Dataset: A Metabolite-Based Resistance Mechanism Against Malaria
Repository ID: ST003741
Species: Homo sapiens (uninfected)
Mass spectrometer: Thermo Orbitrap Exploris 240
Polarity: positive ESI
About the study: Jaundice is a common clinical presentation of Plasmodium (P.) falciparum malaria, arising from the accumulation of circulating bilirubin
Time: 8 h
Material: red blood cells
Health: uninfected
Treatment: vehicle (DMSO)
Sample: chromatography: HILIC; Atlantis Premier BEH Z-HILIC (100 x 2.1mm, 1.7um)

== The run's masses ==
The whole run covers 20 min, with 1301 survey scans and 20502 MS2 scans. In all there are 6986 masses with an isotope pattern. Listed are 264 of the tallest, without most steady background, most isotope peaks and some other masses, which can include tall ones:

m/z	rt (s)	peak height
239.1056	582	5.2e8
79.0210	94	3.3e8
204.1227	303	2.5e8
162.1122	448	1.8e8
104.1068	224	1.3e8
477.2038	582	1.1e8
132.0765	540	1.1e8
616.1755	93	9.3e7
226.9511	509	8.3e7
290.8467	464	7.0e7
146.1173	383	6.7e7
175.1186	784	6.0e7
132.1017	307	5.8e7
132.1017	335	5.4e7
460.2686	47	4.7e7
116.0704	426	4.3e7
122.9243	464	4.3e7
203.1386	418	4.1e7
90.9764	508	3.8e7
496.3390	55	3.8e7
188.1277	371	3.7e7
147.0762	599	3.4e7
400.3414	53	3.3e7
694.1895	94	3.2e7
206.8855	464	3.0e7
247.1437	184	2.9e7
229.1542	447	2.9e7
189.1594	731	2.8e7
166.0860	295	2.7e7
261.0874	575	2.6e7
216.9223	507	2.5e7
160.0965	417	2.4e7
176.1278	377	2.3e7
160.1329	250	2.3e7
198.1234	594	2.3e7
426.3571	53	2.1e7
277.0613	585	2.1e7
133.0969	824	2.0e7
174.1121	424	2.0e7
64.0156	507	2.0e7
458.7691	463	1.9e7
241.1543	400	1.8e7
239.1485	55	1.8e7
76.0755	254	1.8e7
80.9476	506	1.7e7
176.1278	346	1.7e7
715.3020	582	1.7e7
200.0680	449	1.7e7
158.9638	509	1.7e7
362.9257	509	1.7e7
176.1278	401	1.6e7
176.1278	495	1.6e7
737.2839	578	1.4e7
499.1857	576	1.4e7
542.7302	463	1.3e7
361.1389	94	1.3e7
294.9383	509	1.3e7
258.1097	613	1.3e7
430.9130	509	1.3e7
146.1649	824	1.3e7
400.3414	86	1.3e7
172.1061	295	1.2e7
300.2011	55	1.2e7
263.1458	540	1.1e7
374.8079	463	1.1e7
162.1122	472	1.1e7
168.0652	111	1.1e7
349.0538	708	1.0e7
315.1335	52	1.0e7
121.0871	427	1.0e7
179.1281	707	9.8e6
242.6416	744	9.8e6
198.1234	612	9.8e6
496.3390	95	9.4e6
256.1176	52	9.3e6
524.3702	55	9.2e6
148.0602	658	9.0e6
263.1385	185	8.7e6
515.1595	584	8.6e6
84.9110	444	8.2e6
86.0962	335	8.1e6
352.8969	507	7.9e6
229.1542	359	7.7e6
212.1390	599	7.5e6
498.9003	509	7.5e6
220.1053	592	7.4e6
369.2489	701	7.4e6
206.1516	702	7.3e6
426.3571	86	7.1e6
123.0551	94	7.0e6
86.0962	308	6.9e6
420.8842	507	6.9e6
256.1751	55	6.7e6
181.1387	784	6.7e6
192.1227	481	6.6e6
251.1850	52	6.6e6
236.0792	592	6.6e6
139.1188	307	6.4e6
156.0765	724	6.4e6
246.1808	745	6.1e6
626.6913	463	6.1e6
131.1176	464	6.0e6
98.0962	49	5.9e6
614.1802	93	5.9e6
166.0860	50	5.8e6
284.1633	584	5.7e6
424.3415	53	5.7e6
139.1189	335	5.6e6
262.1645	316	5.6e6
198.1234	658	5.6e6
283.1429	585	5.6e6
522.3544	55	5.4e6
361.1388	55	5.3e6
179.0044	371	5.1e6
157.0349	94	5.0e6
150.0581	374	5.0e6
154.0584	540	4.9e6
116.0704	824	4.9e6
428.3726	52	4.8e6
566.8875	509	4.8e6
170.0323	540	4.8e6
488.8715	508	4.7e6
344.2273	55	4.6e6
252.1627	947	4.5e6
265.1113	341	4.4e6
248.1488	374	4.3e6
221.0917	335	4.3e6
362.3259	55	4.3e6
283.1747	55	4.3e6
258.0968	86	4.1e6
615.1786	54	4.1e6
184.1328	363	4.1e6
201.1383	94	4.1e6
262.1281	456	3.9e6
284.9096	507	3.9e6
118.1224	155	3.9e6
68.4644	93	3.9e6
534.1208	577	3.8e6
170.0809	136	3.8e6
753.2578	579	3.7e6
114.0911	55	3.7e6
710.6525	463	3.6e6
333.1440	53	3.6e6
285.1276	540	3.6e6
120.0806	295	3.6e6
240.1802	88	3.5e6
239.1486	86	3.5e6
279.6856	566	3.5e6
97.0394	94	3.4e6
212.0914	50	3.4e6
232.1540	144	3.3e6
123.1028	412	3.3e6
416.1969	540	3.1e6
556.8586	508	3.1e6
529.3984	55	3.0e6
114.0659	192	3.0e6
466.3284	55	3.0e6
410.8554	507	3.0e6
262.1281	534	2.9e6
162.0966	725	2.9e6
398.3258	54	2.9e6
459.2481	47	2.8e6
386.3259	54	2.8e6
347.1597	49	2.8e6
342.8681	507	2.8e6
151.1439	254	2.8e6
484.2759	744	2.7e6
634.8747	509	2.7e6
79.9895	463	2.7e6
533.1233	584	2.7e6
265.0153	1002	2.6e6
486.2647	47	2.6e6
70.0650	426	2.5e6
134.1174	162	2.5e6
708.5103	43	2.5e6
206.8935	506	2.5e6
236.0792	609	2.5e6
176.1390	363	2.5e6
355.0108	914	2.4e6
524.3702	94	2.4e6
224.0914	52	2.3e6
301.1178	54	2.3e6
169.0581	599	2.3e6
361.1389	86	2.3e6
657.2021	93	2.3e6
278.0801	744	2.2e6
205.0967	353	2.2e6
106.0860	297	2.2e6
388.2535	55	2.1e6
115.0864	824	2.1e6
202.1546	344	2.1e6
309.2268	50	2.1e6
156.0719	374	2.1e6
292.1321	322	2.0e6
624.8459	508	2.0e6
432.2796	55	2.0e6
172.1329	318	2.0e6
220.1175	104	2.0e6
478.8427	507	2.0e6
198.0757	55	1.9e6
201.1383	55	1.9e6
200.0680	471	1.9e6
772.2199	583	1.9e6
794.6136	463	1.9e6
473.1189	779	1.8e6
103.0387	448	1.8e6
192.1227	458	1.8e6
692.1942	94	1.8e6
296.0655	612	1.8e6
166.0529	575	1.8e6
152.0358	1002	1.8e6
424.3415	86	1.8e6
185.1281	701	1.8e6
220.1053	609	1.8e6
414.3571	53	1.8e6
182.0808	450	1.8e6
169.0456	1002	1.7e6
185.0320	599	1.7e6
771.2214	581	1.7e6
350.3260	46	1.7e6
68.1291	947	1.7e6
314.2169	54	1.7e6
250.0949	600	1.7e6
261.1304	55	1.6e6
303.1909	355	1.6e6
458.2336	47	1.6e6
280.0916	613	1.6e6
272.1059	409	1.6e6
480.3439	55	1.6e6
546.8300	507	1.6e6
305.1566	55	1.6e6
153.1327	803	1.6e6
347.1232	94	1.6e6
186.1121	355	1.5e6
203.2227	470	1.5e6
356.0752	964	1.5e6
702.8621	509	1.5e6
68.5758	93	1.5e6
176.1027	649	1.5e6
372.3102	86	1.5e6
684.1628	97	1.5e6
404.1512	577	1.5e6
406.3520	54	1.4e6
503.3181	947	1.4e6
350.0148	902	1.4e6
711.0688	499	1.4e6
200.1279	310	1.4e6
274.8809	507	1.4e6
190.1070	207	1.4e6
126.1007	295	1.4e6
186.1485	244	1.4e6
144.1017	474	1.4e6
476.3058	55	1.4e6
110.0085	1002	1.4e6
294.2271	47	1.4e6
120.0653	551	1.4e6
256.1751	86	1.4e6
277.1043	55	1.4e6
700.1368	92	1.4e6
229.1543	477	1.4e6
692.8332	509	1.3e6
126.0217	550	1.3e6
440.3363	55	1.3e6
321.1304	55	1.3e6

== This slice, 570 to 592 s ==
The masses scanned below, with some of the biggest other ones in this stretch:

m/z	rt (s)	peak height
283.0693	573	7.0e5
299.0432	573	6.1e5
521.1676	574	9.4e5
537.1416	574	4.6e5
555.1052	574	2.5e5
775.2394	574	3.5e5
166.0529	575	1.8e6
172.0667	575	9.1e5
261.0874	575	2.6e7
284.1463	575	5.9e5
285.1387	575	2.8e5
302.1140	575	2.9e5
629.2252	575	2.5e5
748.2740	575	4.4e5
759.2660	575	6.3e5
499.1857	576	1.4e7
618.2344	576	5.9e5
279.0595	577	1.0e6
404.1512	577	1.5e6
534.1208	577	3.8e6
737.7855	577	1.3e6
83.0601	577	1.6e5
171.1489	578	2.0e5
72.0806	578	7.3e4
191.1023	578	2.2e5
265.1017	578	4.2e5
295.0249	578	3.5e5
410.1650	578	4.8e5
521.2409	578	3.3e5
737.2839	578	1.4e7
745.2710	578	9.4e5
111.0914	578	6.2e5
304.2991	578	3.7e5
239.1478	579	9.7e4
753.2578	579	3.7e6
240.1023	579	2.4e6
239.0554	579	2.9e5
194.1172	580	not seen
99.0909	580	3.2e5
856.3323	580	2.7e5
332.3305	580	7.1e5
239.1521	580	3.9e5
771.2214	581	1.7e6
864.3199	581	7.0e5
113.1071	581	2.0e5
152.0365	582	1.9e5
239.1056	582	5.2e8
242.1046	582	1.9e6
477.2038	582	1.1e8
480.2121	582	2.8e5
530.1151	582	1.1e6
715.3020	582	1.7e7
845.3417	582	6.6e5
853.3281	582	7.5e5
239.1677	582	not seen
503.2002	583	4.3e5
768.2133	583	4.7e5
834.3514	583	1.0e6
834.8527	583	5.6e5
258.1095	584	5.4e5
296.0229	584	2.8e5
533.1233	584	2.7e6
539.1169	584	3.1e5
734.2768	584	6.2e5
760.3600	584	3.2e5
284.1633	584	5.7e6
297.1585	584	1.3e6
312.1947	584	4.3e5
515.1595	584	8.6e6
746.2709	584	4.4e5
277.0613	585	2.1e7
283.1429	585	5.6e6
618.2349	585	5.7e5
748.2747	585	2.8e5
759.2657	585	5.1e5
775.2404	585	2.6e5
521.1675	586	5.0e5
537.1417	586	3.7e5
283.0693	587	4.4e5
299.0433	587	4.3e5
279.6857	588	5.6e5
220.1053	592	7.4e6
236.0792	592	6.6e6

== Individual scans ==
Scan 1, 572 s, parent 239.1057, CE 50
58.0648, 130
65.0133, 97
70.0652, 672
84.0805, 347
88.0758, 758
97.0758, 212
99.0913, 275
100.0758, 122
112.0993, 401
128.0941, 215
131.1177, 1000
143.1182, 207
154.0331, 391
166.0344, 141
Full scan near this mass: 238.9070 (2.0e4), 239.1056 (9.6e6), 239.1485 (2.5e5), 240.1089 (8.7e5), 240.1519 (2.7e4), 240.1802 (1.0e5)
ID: [M+H]+ of C8H18N2O4S. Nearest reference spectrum 4-(2-Hydroxyethyl)-1-piperazineethanesulfonic acid, O=S(=O)([O-])CCN1CC[NH+](CCO)CC1; the fit is partial, so an isomer is as likely. Belongs to Organoheterocyclic compounds / Diazinanes.
Annotated peaks:
- 58.0648 C3H8N+
- 70.0652 C4H8N+
- 84.0805 C5H10N+
- 88.0758 C4H10NO+
- 97.0758 C5H9N2+
- 99.0913 C5H11N2+
- 100.0758 C5H10NO+
- 131.1177 C6H15N2O+
- 143.1182 C7H15N2O+ (loss of CH4O3S)

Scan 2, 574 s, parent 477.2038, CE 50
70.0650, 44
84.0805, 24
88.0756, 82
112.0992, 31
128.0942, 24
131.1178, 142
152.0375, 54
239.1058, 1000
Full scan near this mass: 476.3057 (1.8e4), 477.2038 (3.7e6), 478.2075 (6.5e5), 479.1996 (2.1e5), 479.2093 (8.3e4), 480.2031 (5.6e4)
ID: Appears at about the same time as scan 1, and the two masses fit one molecule, C8H18N2O4S, as [M+H]+ there and [2M+H]+ here. The ion is then C16H37N4O8S2+.
Annotated peaks:
- 70.0650 C4H8N+
- 88.0756 C4H10NO+
- 131.1178 C6H15N2O+
- 152.0375 C4H10NO3S+

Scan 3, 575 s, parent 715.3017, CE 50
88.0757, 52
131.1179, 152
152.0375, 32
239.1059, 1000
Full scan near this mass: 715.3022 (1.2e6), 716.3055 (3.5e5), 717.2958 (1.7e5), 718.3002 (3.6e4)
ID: No formula scored well. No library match.

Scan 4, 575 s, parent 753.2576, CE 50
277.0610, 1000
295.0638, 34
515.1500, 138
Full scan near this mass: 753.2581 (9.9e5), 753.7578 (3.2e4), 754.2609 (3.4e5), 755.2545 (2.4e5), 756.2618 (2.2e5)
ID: Formula candidates: C29H46N4O17P+, score 0.11; C40H41N4O9S+, score 0.09. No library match.

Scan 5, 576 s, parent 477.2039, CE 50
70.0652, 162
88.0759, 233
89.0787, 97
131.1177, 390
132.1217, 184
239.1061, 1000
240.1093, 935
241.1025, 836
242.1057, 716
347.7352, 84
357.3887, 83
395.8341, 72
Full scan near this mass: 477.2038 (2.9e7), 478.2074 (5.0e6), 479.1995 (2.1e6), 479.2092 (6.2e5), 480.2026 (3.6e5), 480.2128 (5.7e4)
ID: Elutes with scan 1, and together they fit one molecule, C8H18N2O4S, as [M+H]+ there and [2M+H]+ here. That would make the ion C16H37N4O8S2+.
Annotated peaks:
- 70.0652 C4H8N+
- 88.0759 C4H10NO+
- 131.1177 C6H15N2O+
- 240.1093 C9H22NO2S2+
- 241.1025 C7H17N2O7+
- 242.1057 C8H20NO5S+

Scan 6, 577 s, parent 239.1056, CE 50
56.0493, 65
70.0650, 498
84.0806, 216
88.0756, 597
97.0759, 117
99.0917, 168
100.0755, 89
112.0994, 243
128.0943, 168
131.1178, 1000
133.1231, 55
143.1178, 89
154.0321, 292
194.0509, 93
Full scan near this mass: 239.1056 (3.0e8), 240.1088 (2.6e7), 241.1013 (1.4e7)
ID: Tentative: 4-(2-Hydroxyethyl)-1-piperazineethanesulfonic acid (C8H18N2O4S, [M+H]+), O=S(=O)([O-])CCN1CC[NH+](CCO)CC1, or a close isomer. Compound class: Organoheterocyclic compounds / Diazinanes.
Annotated peaks:
- 70.0650 C4H8N+
- 84.0806 C5H10N+
- 88.0756 C4H10NO+
- 97.0759 C5H9N2+
- 99.0917 C5H11N2+
- 100.0755 C5H10NO+
- 131.1178 C6H15N2O+
- 143.1178 C7H15N2O+ (loss of CH4O3S)

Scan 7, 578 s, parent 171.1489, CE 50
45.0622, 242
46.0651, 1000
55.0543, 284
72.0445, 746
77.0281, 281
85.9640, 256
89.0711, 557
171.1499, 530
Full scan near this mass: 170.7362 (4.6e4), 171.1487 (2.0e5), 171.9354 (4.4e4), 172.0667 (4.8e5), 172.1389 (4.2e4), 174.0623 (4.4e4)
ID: Likely formula C9H18N2O ([M+H]+, ion C9H19N2O+). (p = 0.96). Likely class: Organic carbonic acids and derivatives.
Annotated peaks:
- 46.0651 C2H8N+
- 55.0543 C4H7+
- 72.0445 C3H6NO+ (loss of C6H13N)
- 89.0711 C3H9N2O+ (loss of C6H10)
- 171.1499 C9H19N2O+ (precursor)
Ranked candidates for C9H18N2O [M+H]+:
- 3-Cyclohexyl-1,1-dimethylurea, CN(C)C(=O)NC1CCCCC1, p=30%
- not listed, p=70%

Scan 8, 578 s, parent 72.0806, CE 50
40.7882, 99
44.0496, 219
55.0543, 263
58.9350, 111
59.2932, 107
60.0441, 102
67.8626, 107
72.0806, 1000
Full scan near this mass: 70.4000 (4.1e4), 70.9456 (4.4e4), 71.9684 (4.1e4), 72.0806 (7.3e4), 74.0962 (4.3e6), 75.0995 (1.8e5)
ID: Likely formula C4H9N ([M+H]+, ion C4H10N+).

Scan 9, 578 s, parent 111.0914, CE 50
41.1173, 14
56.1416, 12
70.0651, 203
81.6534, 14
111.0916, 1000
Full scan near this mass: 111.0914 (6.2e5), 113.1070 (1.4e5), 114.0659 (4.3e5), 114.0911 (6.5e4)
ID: Ion formula C6H11N2+; adduct and structure open. A better scan would help confirm this. (p = 0.97).
Annotated peaks:
- 70.0651 C4H8N+ (loss of C2H3N)
- 111.0916 C6H11N2+ (precursor)

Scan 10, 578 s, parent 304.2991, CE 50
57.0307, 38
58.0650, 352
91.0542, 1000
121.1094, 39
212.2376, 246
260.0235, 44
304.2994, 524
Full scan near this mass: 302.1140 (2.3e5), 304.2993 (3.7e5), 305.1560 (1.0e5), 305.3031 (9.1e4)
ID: [M]+ of C21H38N: Benzododecinium, CCCCCCCCCCCC[N+](C)(C)Cc1ccccc1, or an isomer much like it. (p = 0.97). Likely class: Benzene and substituted derivatives.
Annotated peaks:
- 58.0650 C3H8N+
- 91.0542 C7H7+
- 212.2376 C14H30N+ (loss of C7H8)
- 304.2994 C21H38N+ (precursor)

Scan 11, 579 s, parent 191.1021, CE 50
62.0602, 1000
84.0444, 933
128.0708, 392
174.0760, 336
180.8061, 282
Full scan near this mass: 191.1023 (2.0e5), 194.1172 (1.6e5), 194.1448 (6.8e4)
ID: Ion formula C7H15N2O4+; adduct and structure open. (p = 1.00). Likely class: Carboxylic acids and derivatives.
Annotated peaks:
- 62.0602 C2H8NO+
- 84.0444 C4H6NO+
- 128.0708 C6H10NO2+ (loss of CH5NO2)
- 174.0760 C7H12NO4+ (loss of NH3)

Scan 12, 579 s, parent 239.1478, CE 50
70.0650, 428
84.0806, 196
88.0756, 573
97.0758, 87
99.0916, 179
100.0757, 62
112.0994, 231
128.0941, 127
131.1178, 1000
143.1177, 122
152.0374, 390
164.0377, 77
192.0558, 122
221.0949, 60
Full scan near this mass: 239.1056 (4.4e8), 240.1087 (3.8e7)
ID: No formula scored well. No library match. The spectrum may be mixed.

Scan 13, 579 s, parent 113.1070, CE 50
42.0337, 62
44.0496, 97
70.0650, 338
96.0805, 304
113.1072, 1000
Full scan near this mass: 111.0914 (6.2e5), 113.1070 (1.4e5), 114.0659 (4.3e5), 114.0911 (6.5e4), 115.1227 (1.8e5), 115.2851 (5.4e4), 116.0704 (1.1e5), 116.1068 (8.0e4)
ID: Ion formula C6H13N2+; adduct and structure open. (p = 1.00).
Annotated peaks:
- 42.0337 C2H4N+ (loss of C4H9N)
- 44.0496 C2H6N+ (loss of C4H7N)
- 70.0650 C4H8N+ (loss of C2H5N)
- 96.0805 C6H10N+ (loss of NH3)
- 113.1072 C6H13N2+ (precursor)
Ranked candidates for C6H12N2 [M+H]+:
- 2,4,5-trimethyl-2,3-dihydro-1H-imidazole, CC1=C(C)NC(C)N1, p=6%
- 5,6-dimethyl-1,2,3,6-tetrahydropyrazine, CC1=NCCNC1C, p=6%
- 1,2,3,6,7,8-hexahydro-1,4-diazocine, C1=NCCNCCC1, p=6%
- 1-[(2R)-pyrrolidin-2-yl]ethanimine, CC(=N)C1CCCN1, p=3%
- not listed, p=79%

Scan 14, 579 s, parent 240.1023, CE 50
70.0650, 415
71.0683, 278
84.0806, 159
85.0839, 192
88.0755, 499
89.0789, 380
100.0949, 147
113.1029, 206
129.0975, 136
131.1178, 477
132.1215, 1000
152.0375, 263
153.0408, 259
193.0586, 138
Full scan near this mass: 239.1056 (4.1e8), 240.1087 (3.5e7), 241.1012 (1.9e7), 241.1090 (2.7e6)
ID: No formula scored well. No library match. The spectrum may be mixed.

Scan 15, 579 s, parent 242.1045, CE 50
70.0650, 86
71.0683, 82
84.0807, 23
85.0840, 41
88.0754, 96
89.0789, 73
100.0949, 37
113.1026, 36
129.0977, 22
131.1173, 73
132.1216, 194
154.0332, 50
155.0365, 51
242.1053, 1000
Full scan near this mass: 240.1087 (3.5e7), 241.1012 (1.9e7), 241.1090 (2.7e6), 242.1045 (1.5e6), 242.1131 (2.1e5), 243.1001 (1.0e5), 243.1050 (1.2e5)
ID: No formula scored well. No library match.

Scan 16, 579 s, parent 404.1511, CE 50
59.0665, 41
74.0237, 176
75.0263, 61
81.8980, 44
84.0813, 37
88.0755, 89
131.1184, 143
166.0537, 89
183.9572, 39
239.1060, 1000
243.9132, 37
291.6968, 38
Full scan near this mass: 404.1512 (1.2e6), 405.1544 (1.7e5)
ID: No formula scored well. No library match.

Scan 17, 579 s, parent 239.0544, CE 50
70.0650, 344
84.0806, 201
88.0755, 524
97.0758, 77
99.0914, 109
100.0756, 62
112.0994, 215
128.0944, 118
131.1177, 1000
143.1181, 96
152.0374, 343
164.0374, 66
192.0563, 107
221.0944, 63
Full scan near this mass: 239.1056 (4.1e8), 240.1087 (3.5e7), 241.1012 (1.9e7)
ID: No formula scored well. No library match. The spectrum may be mixed.

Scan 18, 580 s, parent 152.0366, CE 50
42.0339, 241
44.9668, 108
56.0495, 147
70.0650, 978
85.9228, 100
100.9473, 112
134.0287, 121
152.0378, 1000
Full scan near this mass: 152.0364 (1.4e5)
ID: Likely formula C4H9NO3S ([M+H]+, ion C4H10NO3S+). (p = 0.83).
Annotated peaks:
- 42.0339 C2H4N+
- 56.0495 C3H6N+ (loss of CH4O3S)
- 70.0650 C4H8N+ (loss of H2O3S)
- 152.0378 C4H10NO3S+ (precursor)

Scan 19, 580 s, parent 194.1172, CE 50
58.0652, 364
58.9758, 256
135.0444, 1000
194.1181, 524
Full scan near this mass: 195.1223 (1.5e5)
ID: Likely formula C11H15NO2 ([M+H]+, ion C11H16NO2+). (p = 0.95).
Annotated peaks:
- 58.0652 C3H8N+
- 135.0444 C8H7O2+ (loss of C3H9N)
- 194.1181 C11H16NO2+ (precursor)
Ranked candidates for C11H15NO2 [M+H]+:
- 1,3-Benzodioxolylbutanamine, CCC(N)Cc1ccc2c(c1)OCO2, p=15%
- 3-[[ethyl(methyl)amino]methyl]benzoic acid, CCN(C)Cc1cccc(C(=O)O)c1, p=4%
- not listed, p=81%

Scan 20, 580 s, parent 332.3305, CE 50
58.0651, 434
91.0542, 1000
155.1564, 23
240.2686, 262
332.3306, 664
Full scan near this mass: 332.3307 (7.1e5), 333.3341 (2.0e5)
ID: [M]+ of C23H42N: Benzyl-dimethyl-tetradecylammonium, CCCCCCCCCCCCCC[N+](C)(C)Cc1ccccc1, or an isomer much like it. (p = 0.96). Likely class: Benzene and substituted derivatives.
Annotated peaks:
- 58.0651 C3H8N+
- 91.0542 C7H7+
- 240.2686 C16H34N+ (loss of C7H8)
- 332.3306 C23H42N+ (precursor)

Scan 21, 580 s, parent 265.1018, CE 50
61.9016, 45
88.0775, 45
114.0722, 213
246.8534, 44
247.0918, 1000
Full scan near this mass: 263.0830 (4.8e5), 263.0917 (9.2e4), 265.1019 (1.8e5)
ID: Precursor loses H2O to 247.0918. Formula candidates: C11H22O3PS+, score 0.08. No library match.

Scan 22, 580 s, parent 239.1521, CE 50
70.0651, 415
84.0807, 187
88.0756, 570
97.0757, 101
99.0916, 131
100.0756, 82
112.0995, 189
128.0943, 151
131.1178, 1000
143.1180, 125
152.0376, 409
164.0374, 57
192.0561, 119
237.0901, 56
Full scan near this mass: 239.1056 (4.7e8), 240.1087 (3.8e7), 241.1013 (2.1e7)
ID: No formula scored well. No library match. The spectrum may be mixed.

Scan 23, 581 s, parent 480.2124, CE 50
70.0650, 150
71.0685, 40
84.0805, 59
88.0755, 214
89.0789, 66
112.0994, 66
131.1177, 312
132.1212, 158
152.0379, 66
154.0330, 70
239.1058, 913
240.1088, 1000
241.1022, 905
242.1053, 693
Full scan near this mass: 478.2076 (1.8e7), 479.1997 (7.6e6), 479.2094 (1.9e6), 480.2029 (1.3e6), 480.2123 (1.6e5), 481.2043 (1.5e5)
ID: No formula scored well. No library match. The spectrum may be mixed.

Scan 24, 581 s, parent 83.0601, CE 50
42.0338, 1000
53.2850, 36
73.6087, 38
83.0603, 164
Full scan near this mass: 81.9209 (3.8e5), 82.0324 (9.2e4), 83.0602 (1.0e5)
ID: Ion formula C4H7N2+; adduct and structure open. A better scan would help confirm this. (p = 0.96).
Annotated peaks:
- 42.0338 C2H4N+ (loss of C2H3N)
- 83.0603 C4H7N2+ (precursor)

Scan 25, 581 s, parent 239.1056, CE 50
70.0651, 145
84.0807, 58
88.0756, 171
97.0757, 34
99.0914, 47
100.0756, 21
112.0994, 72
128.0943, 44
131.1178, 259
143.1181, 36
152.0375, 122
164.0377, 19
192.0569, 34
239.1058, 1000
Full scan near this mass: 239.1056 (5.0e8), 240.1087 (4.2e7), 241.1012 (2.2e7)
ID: Putatively 4-(2-Hydroxyethyl)-1-piperazineethanesulfonic acid (C8H18N2O4S, [M+H]+): O=S(=O)([O-])CCN1CC[NH+](CCO)CC1. Compound class: Diazinanes.
Annotated peaks:
- 70.0651 C4H8N+
- 84.0807 C5H10N+
- 88.0756 C4H10NO+
- 97.0757 C5H9N2+
- 99.0914 C5H11N2+
- 100.0756 C5H10NO+
- 131.1178 C6H15N2O+
- 143.1181 C7H15N2O+ (loss of CH4O3S)
- 152.0375 C4H10NO3S+ (loss of C4H9NO)
- 164.0377 C5H10NO3S+ (loss of C3H9NO)
- 239.1058 C8H19N2O4S+ (precursor)

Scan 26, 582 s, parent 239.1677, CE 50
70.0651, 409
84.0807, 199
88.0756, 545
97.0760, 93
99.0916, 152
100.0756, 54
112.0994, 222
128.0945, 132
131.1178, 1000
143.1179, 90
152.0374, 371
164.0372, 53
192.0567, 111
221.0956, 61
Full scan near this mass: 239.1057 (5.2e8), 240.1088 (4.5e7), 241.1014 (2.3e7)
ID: No formula scored well. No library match.

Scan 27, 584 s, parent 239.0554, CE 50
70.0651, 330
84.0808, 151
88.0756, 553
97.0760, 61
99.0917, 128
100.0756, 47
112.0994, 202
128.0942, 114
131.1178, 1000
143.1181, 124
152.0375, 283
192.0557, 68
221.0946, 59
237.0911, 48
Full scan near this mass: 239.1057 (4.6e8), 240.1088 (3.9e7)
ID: No formula scored well. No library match. The spectrum may be mixed.

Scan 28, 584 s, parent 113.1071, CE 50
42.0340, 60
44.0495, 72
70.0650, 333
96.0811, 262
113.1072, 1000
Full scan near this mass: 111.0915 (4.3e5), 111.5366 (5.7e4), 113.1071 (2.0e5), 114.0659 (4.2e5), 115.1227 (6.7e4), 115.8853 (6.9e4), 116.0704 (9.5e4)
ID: Ion formula C6H13N2+; adduct and structure open. (p = 1.00).
Annotated peaks:
- 42.0340 C2H4N+ (loss of C4H9N)
- 44.0495 C2H6N+ (loss of C4H7N)
- 70.0650 C4H8N+ (loss of C2H5N)
- 96.0811 C6H10N+ (loss of NH3)
- 113.1072 C6H13N2+ (precursor)
Ranked candidates for C6H12N2 [M+H]+:
- 2,4,5-trimethyl-2,3-dihydro-1H-imidazole, CC1=C(C)NC(C)N1, p=3%
- 5,6-dimethyl-1,2,3,6-tetrahydropyrazine, CC1=NCCNC1C, p=3%
- 1,2,3,6,7,8-hexahydro-1,4-diazocine, C1=NCCNCCC1, p=3%
- 1-[(2R)-pyrrolidin-2-yl]ethanimine, CC(=N)C1CCCN1, p=3%
- not listed, p=88%

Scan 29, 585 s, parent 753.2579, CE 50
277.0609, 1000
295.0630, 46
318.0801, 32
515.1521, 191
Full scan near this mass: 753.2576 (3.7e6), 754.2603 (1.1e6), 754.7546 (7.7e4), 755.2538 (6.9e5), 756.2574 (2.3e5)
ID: Formula candidates: C34H42N4NaO14+, score 0.13. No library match.

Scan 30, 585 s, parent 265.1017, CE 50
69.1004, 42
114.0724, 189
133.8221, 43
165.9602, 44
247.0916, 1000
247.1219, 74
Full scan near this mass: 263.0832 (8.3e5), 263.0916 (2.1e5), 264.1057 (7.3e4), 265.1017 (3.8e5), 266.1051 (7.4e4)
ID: Precursor loses H2O to 247.0916. Formula candidates: C11H22O3PS+, score 0.10. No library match.

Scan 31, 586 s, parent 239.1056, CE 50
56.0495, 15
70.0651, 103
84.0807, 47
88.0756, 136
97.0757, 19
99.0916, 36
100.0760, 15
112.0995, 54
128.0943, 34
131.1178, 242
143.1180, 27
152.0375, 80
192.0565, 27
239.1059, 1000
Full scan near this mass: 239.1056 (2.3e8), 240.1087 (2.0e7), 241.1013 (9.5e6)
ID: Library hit: 4-(2-Hydroxyethyl)-1-piperazineethanesulfonic acid; C8H18N2O4S; [M+H]+; O=S(=O)([O-])CCN1CC[NH+](CCO)CC1. Stereochemistry is not determined. Compound class: Organoheterocyclic compounds > Diazinanes.
Annotated peaks:
- 70.0651 C4H8N+
- 84.0807 C5H10N+
- 88.0756 C4H10NO+
- 97.0757 C5H9N2+
- 99.0916 C5H11N2+
- 100.0760 C5H10NO+
- 131.1178 C6H15N2O+
- 143.1180 C7H15N2O+ (loss of CH4O3S)
- 152.0375 C4H10NO3S+ (loss of C4H9NO)
- 239.1059 C8H19N2O4S+ (precursor)

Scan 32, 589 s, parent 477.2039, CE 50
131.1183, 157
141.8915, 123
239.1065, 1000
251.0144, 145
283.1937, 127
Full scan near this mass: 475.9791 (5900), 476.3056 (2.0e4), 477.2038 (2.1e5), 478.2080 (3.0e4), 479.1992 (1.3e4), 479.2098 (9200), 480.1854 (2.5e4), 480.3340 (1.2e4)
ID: Comes out with scan 25, and together they fit one molecule, C8H18N2O4S, as [M+H]+ there and [2M+H]+ here. C8H18N2O4S, seen as [2M+H]+; assigned to 4-(2-Hydroxyethyl)-1-piperazineethanesulfonic acid, O=S(=O)(O)CCN1CCN(CCO)CC1. (p = 0.90). Likely class: Diazinanes. This ion alone may not settle the call.
Annotated peaks:
- 131.1183 C6H15N2O+ (*N1CCN(CCO)CC1)

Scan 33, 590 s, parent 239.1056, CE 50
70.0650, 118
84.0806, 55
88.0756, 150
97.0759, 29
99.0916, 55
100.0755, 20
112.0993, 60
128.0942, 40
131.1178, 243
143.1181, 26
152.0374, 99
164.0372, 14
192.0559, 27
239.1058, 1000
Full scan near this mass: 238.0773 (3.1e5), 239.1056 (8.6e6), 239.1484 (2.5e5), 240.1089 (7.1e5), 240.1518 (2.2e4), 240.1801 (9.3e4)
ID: [M+H]+ of 4-(2-Hydroxyethyl)-1-piperazineethanesulfonic acid (C8H18N2O4S); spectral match. O=S(=O)([O-])CCN1CC[NH+](CCO)CC1. Compound class: Diazinanes.
Annotated peaks:
- 70.0650 C4H8N+
- 84.0806 C5H10N+
- 88.0756 C4H10NO+
- 97.0759 C5H9N2+
- 99.0916 C5H11N2+
- 100.0755 C5H10NO+
- 131.1178 C6H15N2O+
- 143.1181 C7H15N2O+ (loss of CH4O3S)
- 152.0374 C4H10NO3S+ (loss of C4H9NO)
- 164.0372 C5H10NO3S+ (loss of C3H9NO)
- 239.1058 C8H19N2O4S+ (precursor)

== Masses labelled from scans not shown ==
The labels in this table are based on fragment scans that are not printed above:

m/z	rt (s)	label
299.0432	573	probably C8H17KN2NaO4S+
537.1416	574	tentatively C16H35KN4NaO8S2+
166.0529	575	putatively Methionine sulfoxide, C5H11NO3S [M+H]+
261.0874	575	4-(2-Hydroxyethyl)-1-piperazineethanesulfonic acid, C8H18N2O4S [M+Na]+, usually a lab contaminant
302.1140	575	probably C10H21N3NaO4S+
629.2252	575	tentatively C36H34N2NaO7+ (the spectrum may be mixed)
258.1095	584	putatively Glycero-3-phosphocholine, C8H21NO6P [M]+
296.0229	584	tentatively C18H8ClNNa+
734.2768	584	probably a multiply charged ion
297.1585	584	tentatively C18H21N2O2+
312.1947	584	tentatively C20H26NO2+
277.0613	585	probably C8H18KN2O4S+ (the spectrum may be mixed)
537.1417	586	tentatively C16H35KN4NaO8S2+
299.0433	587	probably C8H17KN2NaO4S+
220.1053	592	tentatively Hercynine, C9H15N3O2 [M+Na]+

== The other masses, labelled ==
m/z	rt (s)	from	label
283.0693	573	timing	probably [M+2Na-H]+ of the molecule that gives 261.0874 (C8H18N2O4S), usually a lab contaminant
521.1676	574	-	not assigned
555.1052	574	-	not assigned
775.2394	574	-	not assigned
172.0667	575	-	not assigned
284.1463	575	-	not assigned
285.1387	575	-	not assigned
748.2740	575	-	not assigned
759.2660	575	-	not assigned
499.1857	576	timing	probably [2M+Na]+ of the molecule that gives 261.0874 (C8H18N2O4S), usually a lab contaminant
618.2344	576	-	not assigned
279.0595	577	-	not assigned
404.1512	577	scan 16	not assigned
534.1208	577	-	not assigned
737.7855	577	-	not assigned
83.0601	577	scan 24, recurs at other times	probably C4H7N2+ (perhaps background, or a peak's tail)
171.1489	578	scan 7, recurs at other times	probably C9H18N2O [M+H]+ (perhaps background, or a peak's tail)
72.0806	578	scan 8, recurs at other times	probably C4H9N [M+H]+ (perhaps background, or a peak's tail)
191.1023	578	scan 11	C7H15N2O4+
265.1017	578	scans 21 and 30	not assigned
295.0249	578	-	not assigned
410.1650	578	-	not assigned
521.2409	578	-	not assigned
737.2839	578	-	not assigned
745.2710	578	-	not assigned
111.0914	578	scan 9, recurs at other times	probably C6H11N2+ (perhaps background, or a peak's tail)
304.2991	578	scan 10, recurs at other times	Benzododecinium or an isomer, C21H38N [M]+, usually a lab contaminant (perhaps background, or a peak's tail)
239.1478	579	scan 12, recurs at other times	not assigned (perhaps background, or a peak's tail)
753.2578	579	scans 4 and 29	not assigned
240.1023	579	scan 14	not assigned
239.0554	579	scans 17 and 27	not assigned
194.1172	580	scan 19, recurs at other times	probably C11H15NO2 [M+H]+ (not in the survey scan, so doubtful) (perhaps background, or a peak's tail)
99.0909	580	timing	probably an in-source fragment of the molecule that gives 239.1056 (C8H18N2O4S), usually a lab contaminant
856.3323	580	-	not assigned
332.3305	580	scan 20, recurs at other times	Benzyl-dimethyl-tetradecylammonium or an isomer, C23H42N [M]+, usually a lab contaminant (perhaps background, or a peak's tail)
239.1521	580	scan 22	not assigned
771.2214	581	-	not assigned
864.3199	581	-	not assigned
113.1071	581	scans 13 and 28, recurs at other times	C6H13N2+ (perhaps background, or a peak's tail)
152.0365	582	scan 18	probably C4H9NO3S [M+H]+
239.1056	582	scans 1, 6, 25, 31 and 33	putatively 4-(2-Hydroxyethyl)-1-piperazineethanesulfonic acid, C8H18N2O4S [M+H]+, usually a lab contaminant
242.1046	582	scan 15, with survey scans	probably an isotope peak of 239.1056
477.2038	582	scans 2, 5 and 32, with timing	probably [2M+H]+ of the molecule that gives 239.1056 (C8H18N2O4S), usually a lab contaminant
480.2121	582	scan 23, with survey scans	probably an isotope peak of 477.2038
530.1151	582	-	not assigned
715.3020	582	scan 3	not assigned
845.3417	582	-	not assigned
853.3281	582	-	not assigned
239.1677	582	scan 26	not assigned
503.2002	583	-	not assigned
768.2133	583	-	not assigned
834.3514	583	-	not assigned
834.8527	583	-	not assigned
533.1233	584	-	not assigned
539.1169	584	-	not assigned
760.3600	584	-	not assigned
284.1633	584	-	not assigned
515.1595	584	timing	probably [2M+K]+ of the molecule that gives 239.1056 (C8H18N2O4S), usually a lab contaminant
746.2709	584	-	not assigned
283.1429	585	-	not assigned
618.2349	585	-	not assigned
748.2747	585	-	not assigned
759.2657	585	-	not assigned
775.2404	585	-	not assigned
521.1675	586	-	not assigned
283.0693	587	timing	probably [M+2Na-H]+ of the molecule that gives 277.0613 (C8H18N2O4S)
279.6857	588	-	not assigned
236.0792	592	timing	probably [M+K]+ of the molecule that gives 220.1053 (tentatively Hercynine)

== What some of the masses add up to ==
- At 575 s, 3 masses probably come from one molecule, 4-(2-Hydroxyethyl)-1-piperazineethanesulfonic acid (C8H18N2O4S), usually a lab contaminant: 261.0874 [M+Na]+, 283.0693 [M+2Na-H]+ and 499.1857 [2M+Na]+.
- At 582 s, 4 masses probably come from one molecule, putatively 4-(2-Hydroxyethyl)-1-piperazineethanesulfonic acid (C8H18N2O4S), usually a lab contaminant: 239.1056 [M+H]+, 477.2038 [2M+H]+, 515.1595 [2M+K]+ and 99.0909 fragment.
- At 585 s, 2 masses probably come from one molecule, C8H18N2O4S: 277.0613 [M+K]+ and 283.0693 [M+2Na-H]+.
- At 592 s, 2 masses probably come from one molecule, tentatively Hercynine (C9H15N3O2): 220.1053 [M+Na]+ and 236.0792 [M+K]+.